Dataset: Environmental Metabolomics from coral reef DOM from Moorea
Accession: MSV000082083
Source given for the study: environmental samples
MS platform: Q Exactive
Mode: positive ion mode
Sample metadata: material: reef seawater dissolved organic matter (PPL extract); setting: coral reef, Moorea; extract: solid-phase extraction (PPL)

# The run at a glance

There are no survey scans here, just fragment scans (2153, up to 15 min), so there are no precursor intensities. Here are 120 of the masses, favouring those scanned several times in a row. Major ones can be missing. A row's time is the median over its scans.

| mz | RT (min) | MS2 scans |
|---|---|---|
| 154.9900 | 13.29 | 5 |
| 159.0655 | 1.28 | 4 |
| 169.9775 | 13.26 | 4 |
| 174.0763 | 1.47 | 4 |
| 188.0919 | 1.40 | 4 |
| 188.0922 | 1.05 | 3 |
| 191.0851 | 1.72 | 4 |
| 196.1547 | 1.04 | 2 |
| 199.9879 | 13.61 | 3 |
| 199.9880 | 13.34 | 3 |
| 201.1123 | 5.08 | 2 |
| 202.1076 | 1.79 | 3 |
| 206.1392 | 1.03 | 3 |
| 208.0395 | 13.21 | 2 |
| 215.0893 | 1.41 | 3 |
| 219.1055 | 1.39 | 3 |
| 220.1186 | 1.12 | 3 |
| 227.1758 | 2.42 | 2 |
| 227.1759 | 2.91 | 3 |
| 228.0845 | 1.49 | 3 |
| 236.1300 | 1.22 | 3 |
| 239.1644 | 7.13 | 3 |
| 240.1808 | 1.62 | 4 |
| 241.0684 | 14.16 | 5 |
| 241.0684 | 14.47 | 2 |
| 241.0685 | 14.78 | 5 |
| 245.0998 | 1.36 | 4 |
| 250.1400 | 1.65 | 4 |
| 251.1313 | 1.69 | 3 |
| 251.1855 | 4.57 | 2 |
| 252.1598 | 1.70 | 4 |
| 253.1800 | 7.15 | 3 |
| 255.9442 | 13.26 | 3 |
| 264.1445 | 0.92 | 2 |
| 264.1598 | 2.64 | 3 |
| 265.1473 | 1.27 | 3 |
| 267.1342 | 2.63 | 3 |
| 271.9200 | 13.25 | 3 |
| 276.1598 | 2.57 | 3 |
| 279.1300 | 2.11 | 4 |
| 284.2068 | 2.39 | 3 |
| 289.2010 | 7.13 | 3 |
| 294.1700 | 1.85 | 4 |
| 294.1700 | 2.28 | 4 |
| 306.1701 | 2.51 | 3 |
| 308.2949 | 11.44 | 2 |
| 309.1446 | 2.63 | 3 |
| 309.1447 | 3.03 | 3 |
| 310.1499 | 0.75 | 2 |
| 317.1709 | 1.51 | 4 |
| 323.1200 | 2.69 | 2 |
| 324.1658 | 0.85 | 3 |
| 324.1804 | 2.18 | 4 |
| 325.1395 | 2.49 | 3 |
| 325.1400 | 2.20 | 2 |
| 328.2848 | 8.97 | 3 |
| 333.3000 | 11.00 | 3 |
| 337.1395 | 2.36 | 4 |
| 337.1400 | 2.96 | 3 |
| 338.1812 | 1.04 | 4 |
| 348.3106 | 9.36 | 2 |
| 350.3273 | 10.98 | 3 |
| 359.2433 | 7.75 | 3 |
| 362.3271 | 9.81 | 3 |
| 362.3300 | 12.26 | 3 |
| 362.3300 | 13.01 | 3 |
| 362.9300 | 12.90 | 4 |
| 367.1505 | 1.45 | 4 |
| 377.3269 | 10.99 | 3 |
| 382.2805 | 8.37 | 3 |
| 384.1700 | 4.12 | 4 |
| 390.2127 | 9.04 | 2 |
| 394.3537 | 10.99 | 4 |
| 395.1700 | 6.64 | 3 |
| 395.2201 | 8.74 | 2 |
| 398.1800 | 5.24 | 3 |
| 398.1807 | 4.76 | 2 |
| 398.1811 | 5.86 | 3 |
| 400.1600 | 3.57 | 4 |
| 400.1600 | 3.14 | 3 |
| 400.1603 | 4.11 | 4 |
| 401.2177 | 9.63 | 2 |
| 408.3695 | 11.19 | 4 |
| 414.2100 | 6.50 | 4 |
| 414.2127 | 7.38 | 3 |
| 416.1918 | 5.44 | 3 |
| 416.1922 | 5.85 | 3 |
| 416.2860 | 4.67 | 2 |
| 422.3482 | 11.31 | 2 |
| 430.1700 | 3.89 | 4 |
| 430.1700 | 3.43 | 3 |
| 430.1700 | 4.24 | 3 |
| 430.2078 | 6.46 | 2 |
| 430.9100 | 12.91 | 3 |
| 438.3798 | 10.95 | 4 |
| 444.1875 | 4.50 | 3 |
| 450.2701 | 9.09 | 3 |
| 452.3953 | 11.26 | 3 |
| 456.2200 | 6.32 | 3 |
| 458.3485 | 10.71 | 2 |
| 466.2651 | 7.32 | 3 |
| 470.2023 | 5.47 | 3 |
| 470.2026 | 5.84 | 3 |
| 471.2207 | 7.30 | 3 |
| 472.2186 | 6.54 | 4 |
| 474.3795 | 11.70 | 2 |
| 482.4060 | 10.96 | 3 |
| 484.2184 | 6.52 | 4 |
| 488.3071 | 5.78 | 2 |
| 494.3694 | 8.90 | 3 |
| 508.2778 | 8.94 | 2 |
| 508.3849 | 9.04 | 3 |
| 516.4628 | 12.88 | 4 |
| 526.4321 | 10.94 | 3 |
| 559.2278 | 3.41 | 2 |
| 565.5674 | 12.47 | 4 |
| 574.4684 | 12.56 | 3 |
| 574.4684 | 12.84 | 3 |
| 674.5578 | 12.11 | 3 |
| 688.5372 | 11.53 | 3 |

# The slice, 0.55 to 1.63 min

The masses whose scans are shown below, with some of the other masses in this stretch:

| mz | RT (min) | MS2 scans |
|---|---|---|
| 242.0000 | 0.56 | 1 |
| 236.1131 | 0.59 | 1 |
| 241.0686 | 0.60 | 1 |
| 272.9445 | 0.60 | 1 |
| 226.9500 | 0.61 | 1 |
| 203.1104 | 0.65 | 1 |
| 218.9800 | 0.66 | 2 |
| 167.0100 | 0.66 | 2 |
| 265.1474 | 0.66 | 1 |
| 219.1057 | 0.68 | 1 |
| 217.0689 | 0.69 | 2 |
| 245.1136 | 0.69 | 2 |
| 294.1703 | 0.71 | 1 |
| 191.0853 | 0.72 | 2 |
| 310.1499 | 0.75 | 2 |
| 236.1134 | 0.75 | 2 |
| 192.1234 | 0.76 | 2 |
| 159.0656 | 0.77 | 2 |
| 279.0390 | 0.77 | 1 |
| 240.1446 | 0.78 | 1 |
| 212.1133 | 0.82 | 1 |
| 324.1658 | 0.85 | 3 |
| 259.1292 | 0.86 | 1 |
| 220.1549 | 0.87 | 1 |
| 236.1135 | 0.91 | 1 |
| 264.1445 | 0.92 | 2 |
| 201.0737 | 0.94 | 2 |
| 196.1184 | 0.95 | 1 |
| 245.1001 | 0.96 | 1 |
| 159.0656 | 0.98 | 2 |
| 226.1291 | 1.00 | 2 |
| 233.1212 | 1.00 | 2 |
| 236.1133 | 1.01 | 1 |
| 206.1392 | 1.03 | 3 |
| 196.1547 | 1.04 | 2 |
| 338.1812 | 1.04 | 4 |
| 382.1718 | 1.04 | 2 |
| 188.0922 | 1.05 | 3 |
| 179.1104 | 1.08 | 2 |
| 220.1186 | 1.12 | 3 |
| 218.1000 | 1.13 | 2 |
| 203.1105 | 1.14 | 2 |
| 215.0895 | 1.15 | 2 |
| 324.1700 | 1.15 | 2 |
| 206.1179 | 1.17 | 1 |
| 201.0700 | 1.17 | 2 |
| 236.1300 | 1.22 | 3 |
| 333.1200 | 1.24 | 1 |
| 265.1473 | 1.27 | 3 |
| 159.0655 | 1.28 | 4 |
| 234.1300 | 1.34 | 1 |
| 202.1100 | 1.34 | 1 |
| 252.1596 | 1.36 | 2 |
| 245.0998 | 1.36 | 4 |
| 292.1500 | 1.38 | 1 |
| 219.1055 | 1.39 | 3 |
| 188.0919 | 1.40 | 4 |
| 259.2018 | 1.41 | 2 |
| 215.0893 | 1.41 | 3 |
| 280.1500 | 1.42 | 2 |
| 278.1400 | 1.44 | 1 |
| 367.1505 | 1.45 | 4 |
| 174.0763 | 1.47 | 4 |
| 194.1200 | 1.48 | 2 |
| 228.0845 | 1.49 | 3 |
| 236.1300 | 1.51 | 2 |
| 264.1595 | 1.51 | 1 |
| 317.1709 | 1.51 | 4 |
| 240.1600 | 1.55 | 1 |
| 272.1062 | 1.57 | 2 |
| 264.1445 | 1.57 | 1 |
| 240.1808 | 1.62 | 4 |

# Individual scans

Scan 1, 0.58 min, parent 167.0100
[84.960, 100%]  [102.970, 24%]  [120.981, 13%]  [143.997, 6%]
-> Probably not a sample metabolite as such: calcium adduct ion, CaC3H8N2O2Na+. Estimated probability 0.86.

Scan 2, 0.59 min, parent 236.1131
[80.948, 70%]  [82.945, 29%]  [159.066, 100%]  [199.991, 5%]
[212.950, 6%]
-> [M+NH4]+ of C9H14O6; best candidate, uncertain: triacetin, CC(=O)OCC(COC(C)=O)OC(C)=O. Estimated probability 0.70.
Ranked candidates for C9H14O6 [M+NH4]+: 70% triacetin, CC(=O)OCC(COC(C)=O)OC(C)=O | 7% [2-acetyloxy-2-(2-oxopropoxy)ethyl] acetate, CC(=O)COC(COC(C)=O)OC(C)=O | 7% 1,1-diacetyloxypropan-2-yl acetate, CC(=O)OC(C)C(OC(C)=O)OC(C)=O | 4% 2,2-diacetyloxypropyl acetate, CC(=O)OCC(C)(OC(C)=O)OC(C)=O | 12% not listed
Annotated peaks: 159.066 C7H11O4+ (C2H7NO2 lost)

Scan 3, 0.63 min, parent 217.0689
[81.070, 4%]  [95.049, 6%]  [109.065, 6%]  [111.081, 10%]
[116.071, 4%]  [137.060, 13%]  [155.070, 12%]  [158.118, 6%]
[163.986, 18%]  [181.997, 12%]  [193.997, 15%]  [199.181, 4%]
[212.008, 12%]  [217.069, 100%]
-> Fragments with one fitting formula: 155.070 C8H11O3+, 111.081 C7H11O+, 109.065 C7H9O+, 95.049 C6H7O+, 81.070 C6H9+. No confident formula. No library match.

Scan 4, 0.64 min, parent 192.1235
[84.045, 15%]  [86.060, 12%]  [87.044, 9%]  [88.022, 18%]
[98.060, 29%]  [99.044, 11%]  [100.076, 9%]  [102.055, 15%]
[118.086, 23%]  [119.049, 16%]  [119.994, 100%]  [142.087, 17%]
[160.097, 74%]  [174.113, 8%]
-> Likely formula C8H17NO4 ([M+H]+, ion C8H18NO4+). Estimated probability 0.84.
Annotated peaks: 84.045 C4H6NO+ | 86.060 C4H8NO+ | 87.044 C4H7O2+ | 98.060 C5H8NO+ | 99.044 C5H7O2+ | 100.076 C5H10NO+ (C3H8O3 lost) | 102.055 C4H8NO2+ (C4H10O2 lost) | 118.086 C5H12NO2+ (C3H6O2 lost) | 142.087 C7H12NO2+ | 160.097 C7H14NO3+ (CH4O lost) | 174.113 C8H16NO3+ (H2O lost)

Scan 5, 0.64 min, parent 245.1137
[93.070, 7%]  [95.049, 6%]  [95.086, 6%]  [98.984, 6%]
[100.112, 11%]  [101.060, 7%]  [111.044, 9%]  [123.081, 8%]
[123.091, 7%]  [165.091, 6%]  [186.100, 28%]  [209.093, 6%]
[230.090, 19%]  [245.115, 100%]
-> Likely formula C10H16N2O5 ([M+H]+, ion C10H17N2O5+). Estimated probability 0.86.
Ranked candidates for C10H16N2O5 [M+H]+: 37% Palythine, COC1=C(N)CC(O)(CO)CC1=NCC(=O)O | 63% not listed
Annotated peaks: 93.070 C7H9+ | 95.049 C6H7O+ | 95.086 C7H11+ | 100.112 C6H14N+ | 101.060 C5H9O2+ | 111.044 C6H7O2+ | 123.081 C8H11O+ | 123.091 C7H11N2+ | 209.093 C10H13N2O3+ (2 H2O lost) | 230.090 C9H14N2O5+• | 245.115 C10H17N2O5+ (precursor)

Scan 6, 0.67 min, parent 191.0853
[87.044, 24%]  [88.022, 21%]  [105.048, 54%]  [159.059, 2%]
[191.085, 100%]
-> Likely formula C7H14N2O2S ([M+H]+, ion C7H15N2O2S+). Estimated probability 0.83.
Annotated peaks: 87.044 C4H7O2+ | 88.022 C3H6NS+ | 105.048 C3H9N2S+ (C4H6O2 lost) | 159.059 C6H11N2OS+ (CH4O lost) | 191.085 C7H15N2O2S+ (precursor)

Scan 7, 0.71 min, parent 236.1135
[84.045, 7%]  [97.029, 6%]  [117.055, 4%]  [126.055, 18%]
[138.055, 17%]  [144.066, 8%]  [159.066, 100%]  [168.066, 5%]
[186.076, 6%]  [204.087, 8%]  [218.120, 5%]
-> Likely formula C9H17NO6 ([M+H]+, ion C9H18NO6+). Estimated probability 0.88.
Annotated peaks: 84.045 C4H6NO+ | 97.029 C5H5O2+ | 117.055 C5H9O3+ | 126.055 C6H8NO2+ | 138.055 C7H8NO2+ | 144.066 C6H10NO3+ (C3H8O3 lost) | 159.066 C7H11O4+ (C2H7NO2 lost) | 168.066 C8H10NO3+ | 186.076 C8H12NO4+ | 204.087 C8H14NO5+ (CH4O lost)

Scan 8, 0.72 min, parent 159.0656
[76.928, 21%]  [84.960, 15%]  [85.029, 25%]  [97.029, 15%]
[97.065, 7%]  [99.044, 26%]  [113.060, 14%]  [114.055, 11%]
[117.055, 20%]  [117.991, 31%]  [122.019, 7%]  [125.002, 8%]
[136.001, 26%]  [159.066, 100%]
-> Likely formula C7H10O4 ([M+H]+, ion C7H11O4+).

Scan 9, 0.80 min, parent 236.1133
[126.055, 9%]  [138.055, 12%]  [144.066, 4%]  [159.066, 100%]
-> [M+NH4]+ of C9H14O6, probably triacetin, CC(=O)OCC(COC(C)=O)OC(C)=O. Estimated probability 0.76.
Ranked candidates for C9H14O6 [M+NH4]+: 76% triacetin, CC(=O)OCC(COC(C)=O)OC(C)=O | 4% 1,1-diacetyloxypropan-2-yl acetate, CC(=O)OC(C)C(OC(C)=O)OC(C)=O | 20% not listed
Annotated peaks: 159.066 C7H11O4+ (C2H7NO2 lost)

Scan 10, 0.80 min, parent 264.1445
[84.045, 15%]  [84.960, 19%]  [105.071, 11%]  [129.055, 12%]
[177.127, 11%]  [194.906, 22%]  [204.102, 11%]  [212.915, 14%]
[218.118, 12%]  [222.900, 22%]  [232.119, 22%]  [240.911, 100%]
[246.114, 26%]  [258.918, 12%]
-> Likely inorganic or metal-containing ion. Estimated probability 0.80.

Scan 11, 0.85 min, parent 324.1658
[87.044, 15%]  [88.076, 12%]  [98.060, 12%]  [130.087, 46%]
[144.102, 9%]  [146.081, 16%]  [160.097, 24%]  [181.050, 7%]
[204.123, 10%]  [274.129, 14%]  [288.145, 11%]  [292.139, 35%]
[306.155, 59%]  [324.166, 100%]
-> The ion is C13H26NO8+. This scan alone may not settle the call. Estimated probability 0.90.
Annotated peaks: 87.044 C4H7O2+ | 88.076 C4H10NO+ | 98.060 C5H8NO+ | 130.087 C6H12NO2+ | 144.102 C7H14NO2+ | 146.081 C6H12NO3+ | 160.097 C7H14NO3+ | 204.123 C9H18NO4+ | 274.129 C12H20NO6+ | 288.145 C13H22NO6+ (2 H2O lost) | 292.139 C12H22NO7+ (CH4O lost) | 306.155 C13H24NO7+ (H2O lost) | 324.166 C13H26NO8+ (precursor)

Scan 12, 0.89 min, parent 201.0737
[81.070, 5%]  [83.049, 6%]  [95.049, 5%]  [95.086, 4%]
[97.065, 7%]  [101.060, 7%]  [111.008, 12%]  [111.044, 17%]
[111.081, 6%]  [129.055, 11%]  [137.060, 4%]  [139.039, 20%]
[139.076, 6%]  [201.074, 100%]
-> Likely formula C7H14O5 ([M+Na]+, ion C7H14NaO5+). Estimated probability 0.77.
Annotated peaks: 81.070 C6H9+ | 83.049 C5H7O+ | 95.049 C6H7O+ | 97.065 C6H9O+ | 101.060 C5H9O2+ | 111.044 C6H7O2+ | 129.055 C6H9O3+ | 201.074 C7H14NaO5+ (precursor)

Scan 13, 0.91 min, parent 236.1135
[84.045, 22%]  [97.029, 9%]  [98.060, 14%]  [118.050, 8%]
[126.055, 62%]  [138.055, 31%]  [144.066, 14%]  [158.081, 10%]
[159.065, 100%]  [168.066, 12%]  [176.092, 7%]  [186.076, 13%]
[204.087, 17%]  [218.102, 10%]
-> Likely formula C9H17NO6 ([M+H]+, ion C9H18NO6+). Estimated probability 0.90.
Annotated peaks: 84.045 C4H6NO+ | 97.029 C5H5O2+ | 98.060 C5H8NO+ | 118.050 C4H8NO3+ | 126.055 C6H8NO2+ | 138.055 C7H8NO2+ | 144.066 C6H10NO3+ (C3H8O3 lost) | 158.081 C7H12NO3+ (C2H6O3 lost) | 159.065 C7H11O4+ (C2H7NO2 lost) | 168.066 C8H10NO3+ | 176.092 C7H14NO4+ (C2H4O2 lost) | 186.076 C8H12NO4+ | 204.087 C8H14NO5+ (CH4O lost) | 218.102 C9H16NO5+ (H2O lost)

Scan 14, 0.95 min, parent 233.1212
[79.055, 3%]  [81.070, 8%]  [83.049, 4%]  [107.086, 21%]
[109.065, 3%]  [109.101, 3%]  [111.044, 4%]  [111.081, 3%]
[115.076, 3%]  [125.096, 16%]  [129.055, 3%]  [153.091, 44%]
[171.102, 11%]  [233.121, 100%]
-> Tentative formulas, best first: C11H21O3S+, score 0.67. If C11H21O3S+: peaks explained: 171.102 C9H15O3+, 153.091 C9H13O2+, 129.055 C6H9O3+, 125.096 C8H13O+, 115.076 C6H11O2+, 111.081 C7H11O+, 111.044 C6H7O2+, 109.101 C8H13+, 109.065 C7H9O+, 107.086 C8H11+, 83.049 C5H7O+, 81.070 C6H9+, 79.055 C6H7+. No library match.

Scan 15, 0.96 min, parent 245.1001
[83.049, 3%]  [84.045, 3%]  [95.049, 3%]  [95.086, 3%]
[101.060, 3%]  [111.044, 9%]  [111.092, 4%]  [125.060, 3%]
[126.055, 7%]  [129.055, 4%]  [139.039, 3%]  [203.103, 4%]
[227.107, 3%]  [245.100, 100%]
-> Fragments with one fitting formula: 126.055 C6H8NO2+, 111.092 C6H11N2+, 101.060 C5H9O2+, 95.086 C7H11+, 95.049 C6H7O+, 84.045 C4H6NO+, 83.049 C5H7O+. Commonly read as 84.045 (glutamate or glutamine fragment), though other structures fit. No confident formula. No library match.

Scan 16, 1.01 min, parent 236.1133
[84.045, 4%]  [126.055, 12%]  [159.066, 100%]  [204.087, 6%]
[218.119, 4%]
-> [M+NH4]+ of C9H14O6, probably triacetin, CC(=O)OCC(COC(C)=O)OC(C)=O. Estimated probability 0.78.
Ranked candidates for C9H14O6 [M+NH4]+: 78% triacetin, CC(=O)OCC(COC(C)=O)OC(C)=O | 4% 1,1-diacetyloxypropan-2-yl acetate, CC(=O)OC(C)C(OC(C)=O)OC(C)=O | 18% not listed
Annotated peaks: 159.066 C7H11O4+ (C2H7NO2 lost) | 204.087 C8H14NO5+ (CH4O lost)

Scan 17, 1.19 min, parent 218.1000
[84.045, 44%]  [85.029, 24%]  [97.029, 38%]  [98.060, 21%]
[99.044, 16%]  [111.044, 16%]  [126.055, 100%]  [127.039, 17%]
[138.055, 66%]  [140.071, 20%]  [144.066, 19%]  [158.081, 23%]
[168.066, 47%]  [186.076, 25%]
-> Likely formula C9H15NO5 ([M+H]+, ion C9H16NO5+). Estimated probability 0.77.
Annotated peaks: 84.045 C4H6NO+ | 85.029 C4H5O2+ | 97.029 C5H5O2+ | 98.060 C5H8NO+ | 99.044 C5H7O2+ | 111.044 C6H7O2+ | 126.055 C6H8NO2+ (C3H8O3 lost) | 127.039 C6H7O3+ (C3H9NO2 lost) | 138.055 C7H8NO2+ | 140.071 C7H10NO2+ (C2H6O3 lost) | 144.066 C6H10NO3+ (C3H6O2 lost) | 158.081 C7H12NO3+ (C2H4O2 lost) | 168.066 C8H10NO3+ | 186.076 C8H12NO4+ (CH4O lost)

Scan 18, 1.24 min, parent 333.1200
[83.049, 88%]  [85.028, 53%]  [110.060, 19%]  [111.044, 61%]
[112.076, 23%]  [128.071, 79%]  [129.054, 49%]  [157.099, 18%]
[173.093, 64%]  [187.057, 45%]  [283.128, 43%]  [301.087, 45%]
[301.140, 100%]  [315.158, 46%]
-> Fragments with one fitting formula: 173.093 C7H13N2O3+, 128.071 C6H10NO2+, 112.076 C6H10NO+, 111.044 C6H7O2+, 110.060 C6H8NO+, 85.028 C4H5O2+, 83.049 C5H7O+. No confident formula. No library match.

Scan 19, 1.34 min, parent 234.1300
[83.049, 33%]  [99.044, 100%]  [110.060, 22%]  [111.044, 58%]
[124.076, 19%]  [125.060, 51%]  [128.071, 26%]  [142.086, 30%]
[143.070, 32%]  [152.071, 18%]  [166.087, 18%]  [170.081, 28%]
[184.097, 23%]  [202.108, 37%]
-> No confident formula. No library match.

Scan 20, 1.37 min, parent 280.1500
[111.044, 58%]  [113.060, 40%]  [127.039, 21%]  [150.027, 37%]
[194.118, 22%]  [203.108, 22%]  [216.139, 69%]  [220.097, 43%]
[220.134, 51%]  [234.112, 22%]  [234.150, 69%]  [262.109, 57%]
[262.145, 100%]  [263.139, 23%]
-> Fragments with one fitting formula: 127.039 C6H7O3+, 113.060 C6H9O2+. No confident formula. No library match.

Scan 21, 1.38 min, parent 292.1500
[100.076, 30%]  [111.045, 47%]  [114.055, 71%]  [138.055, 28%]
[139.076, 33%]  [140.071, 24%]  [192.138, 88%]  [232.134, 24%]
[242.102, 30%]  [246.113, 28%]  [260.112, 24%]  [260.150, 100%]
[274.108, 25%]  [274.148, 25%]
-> Fragments with one fitting formula: 140.071 C7H10NO2+, 114.055 C5H8NO2+, 111.045 C6H7O2+, 100.076 C5H10NO+. No confident formula. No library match.

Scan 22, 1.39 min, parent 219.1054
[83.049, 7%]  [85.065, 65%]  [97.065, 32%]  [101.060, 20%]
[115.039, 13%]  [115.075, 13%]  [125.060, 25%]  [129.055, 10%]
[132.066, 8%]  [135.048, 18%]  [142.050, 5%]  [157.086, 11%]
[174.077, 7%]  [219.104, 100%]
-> Tentative composition C10H19O3S+. This scan alone may not settle the call. Estimated probability 0.86.
Annotated peaks: 83.049 C5H7O+ | 85.065 C5H9O+ | 97.065 C6H9O+ | 101.060 C5H9O2+ | 115.039 C5H7O3+ | 115.075 C6H11O2+ | 125.060 C7H9O2+ | 129.055 C6H9O3+ (C4H10S lost) | 135.048 C5H11O2S+ (C5H8O lost) | 157.086 C8H13O3+ (C2H6S lost) | 219.104 C10H19O3S+ (precursor)

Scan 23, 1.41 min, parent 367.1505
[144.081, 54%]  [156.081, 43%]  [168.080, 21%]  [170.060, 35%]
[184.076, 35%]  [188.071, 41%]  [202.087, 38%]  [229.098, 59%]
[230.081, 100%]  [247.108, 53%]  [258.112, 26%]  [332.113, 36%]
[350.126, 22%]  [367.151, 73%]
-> Precursor loses H2O + NH3 to 332.113. Tentative formulas, best first: C17H23N2O7+, score 0.92. The first would be C17H22N2O7 as [M+H]+. If C17H23N2O7+: fragments: 332.113 C17H18NO6+, 258.112 C15H16NO3+, 247.108 C13H15N2O3+, 230.081 C13H12NO3+, 229.098 C13H13N2O2+, 202.087 C12H12NO2+, 188.071 C11H10NO2+, 184.076 C12H10NO+, 170.060 C11H8NO+, 168.080 C12H10N+, 156.081 C11H10N+, 144.081 C10H10N+. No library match.

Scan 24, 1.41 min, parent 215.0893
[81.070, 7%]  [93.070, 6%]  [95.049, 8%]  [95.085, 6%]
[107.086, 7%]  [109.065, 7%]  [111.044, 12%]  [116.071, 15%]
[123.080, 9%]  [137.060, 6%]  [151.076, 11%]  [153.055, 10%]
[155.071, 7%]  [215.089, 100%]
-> Likely formula C8H16O5 ([M+Na]+, ion C8H16NaO5+). This scan alone may not settle the call. Estimated probability 0.77.
Annotated peaks: 81.070 C6H9+ | 93.070 C7H9+ | 95.049 C6H7O+ | 95.085 C7H11+ | 107.086 C8H11+ | 109.065 C7H9O+ | 111.044 C6H7O2+ | 123.080 C8H11O+ | 137.060 C8H9O2+ | 155.071 C8H11O3+ | 215.089 C8H16NaO5+ (precursor)

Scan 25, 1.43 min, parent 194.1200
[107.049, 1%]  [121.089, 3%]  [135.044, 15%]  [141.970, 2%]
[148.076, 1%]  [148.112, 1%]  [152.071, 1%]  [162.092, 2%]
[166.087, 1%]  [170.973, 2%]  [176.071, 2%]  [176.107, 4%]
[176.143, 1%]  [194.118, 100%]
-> Likely formula C11H15NO2 ([M+H]+, ion C11H16NO2+). Estimated probability 0.83.
Annotated peaks: 107.049 C7H7O+ (C4H9NO lost) | 121.089 C8H11N+• | 135.044 C8H7O2+ (C3H9N lost) | 148.076 C9H10NO+ (C2H6O lost) | 148.112 C10H14N+ (CH2O2 lost) | 152.071 C8H10NO2+ (C3H6 lost) | 162.092 C10H12NO+ (CH4O lost) | 166.087 C9H12NO2+ (C2H4 lost) | 176.107 C11H14NO+ (H2O lost) | 194.118 C11H16NO2+ (precursor)

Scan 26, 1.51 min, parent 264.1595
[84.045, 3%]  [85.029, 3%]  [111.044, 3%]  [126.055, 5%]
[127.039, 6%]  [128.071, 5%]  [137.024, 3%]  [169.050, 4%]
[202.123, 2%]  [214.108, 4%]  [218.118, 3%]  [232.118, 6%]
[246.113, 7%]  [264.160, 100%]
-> Likely formula C15H21NO3 ([M+H]+, ion C15H22NO3+). This scan alone may not settle the call. Estimated probability 0.73.
Annotated peaks: 84.045 C4H6NO+ | 85.029 C4H5O2+ | 111.044 C6H7O2+ | 126.055 C6H8NO2+ | 127.039 C6H7O3+ | 128.071 C6H10NO2+ | 137.024 C7H5O3+ | 202.123 C13H16NO+ (C2H6O2 lost) | 218.118 C13H16NO2+ (C2H6O lost) | 264.160 C15H22NO3+ (precursor)

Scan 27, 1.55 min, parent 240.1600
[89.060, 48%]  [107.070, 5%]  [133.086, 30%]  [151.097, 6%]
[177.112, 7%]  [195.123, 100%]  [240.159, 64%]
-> Tentative composition C13H22NO3+. This scan alone may not settle the call.

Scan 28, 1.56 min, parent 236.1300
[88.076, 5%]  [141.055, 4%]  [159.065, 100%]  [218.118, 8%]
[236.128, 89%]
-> Tentative composition C13H18NO3+.

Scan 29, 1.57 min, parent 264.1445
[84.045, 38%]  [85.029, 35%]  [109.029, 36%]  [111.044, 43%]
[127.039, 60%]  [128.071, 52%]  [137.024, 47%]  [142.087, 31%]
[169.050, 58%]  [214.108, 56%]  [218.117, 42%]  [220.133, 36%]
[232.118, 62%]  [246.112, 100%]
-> Likely formula C11H21NO6 ([M+H]+, ion C11H22NO6+). This scan alone may not settle the call. Estimated probability 0.90.
Annotated peaks: 84.045 C4H6NO+ | 85.029 C4H5O2+ | 109.029 C6H5O2+ | 111.044 C6H7O2+ | 127.039 C6H7O3+ | 128.071 C6H10NO2+ | 137.024 C7H5O3+ | 142.087 C7H12NO2+ | 169.050 C8H9O4+ | 214.108 C10H16NO4+ | 232.118 C10H18NO5+ (CH4O lost)

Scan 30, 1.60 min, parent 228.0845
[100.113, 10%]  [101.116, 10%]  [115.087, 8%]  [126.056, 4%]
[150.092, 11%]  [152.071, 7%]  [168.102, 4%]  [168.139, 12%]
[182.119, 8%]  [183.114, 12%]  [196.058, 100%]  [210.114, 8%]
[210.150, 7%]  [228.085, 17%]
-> Likely formula C8H15NO5 ([M+Na]+, ion C8H15NNaO5+). Estimated probability 0.80.
Annotated peaks: 100.113 C6H14N+ | 126.056 C6H8NO2+ | 152.071 C8H10NO2+ | 196.058 C7H11NNaO4+ (CH4O lost) | 228.085 C8H15NNaO5+ (precursor)

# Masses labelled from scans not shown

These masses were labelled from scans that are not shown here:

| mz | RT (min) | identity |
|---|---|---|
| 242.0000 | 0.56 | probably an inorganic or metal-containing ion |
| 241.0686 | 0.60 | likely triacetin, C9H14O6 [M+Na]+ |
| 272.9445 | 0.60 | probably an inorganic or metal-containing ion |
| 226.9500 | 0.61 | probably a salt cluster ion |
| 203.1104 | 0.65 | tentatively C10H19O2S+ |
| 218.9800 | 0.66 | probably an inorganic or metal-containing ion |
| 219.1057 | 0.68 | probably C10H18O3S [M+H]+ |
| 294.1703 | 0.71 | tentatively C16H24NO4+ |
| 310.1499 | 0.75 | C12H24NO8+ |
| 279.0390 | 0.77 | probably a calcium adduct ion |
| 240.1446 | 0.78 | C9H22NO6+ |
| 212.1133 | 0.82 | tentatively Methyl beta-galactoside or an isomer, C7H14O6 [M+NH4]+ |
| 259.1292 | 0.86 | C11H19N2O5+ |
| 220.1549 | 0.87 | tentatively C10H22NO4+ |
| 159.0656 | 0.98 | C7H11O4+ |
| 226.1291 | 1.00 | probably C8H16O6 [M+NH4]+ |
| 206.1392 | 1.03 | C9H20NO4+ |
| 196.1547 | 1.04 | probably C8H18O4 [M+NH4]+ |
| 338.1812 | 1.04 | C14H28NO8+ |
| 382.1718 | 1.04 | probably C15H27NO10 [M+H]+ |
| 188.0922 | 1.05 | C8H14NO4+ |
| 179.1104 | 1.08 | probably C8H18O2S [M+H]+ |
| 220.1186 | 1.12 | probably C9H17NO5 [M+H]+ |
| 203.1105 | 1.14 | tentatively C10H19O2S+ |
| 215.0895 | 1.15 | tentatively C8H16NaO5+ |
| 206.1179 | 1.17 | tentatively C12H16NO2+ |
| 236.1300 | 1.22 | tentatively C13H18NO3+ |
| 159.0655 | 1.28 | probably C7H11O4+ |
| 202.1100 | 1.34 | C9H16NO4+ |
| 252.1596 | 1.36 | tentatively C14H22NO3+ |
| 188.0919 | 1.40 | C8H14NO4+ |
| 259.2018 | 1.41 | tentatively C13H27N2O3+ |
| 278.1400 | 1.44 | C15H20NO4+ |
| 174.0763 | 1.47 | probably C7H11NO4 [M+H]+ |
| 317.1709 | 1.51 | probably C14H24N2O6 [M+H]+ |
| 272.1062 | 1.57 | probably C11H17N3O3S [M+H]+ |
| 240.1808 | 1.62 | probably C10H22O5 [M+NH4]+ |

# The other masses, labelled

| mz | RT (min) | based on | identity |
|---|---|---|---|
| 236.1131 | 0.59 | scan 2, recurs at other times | tentatively triacetin, C9H14O6 [M+NH4]+ (perhaps background, or a peak's tail) |
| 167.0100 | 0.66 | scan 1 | probably a calcium adduct ion |
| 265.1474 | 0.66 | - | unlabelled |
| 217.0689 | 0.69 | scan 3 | unlabelled |
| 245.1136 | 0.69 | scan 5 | probably C10H16N2O5 [M+H]+ |
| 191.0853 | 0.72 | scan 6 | probably C7H14N2O2S [M+H]+ |
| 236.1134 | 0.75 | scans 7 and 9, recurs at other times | likely triacetin, C9H14O6 [M+NH4]+ (perhaps background, or a peak's tail) |
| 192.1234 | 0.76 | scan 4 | probably C8H17NO4 [M+H]+ |
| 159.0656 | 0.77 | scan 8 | probably C7H10O4 [M+H]+ |
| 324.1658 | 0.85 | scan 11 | probably C13H26NO8+ |
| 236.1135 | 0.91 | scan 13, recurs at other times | probably C9H17NO6 [M+H]+ (perhaps background, or a peak's tail) |
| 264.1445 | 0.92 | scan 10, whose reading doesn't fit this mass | unlabelled |
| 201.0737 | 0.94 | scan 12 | probably C7H14O5 [M+Na]+ |
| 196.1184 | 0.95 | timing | probably [M+NH4]+ of the molecule that gives 201.0737 (C7H14O5) |
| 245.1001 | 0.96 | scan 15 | unlabelled |
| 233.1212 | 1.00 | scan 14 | unlabelled |
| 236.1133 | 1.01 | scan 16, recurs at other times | likely triacetin, C9H14O6 [M+NH4]+ (perhaps background, or a peak's tail) |
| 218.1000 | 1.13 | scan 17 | probably C9H15NO5 [M+H]+ |
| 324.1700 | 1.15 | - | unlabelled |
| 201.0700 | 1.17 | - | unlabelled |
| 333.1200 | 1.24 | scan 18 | unlabelled |
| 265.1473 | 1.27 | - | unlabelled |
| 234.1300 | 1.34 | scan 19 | unlabelled |
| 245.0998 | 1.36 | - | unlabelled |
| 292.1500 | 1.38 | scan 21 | unlabelled |
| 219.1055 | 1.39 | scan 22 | tentatively C10H19O3S+ |
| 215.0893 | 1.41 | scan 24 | probably C8H16O5 [M+Na]+ |
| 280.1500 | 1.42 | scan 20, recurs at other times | unlabelled (perhaps background, or a peak's tail) |
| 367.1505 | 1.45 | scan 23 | unlabelled |
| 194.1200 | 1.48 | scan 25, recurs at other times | probably C11H15NO2 [M+H]+ (perhaps background, or a peak's tail) |
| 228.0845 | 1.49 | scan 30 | probably C8H15NO5 [M+Na]+ |
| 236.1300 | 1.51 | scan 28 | tentatively C13H18NO3+ |
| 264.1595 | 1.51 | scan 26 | probably C15H21NO3 [M+H]+ |
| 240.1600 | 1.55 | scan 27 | tentatively C13H22NO3+ |
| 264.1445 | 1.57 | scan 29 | probably C11H21NO6 [M+H]+ |

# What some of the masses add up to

- At 0.94 min, 2 masses probably come from one molecule, C7H14O5: 201.0737 [M+Na]+ and 196.1184 [M+NH4]+.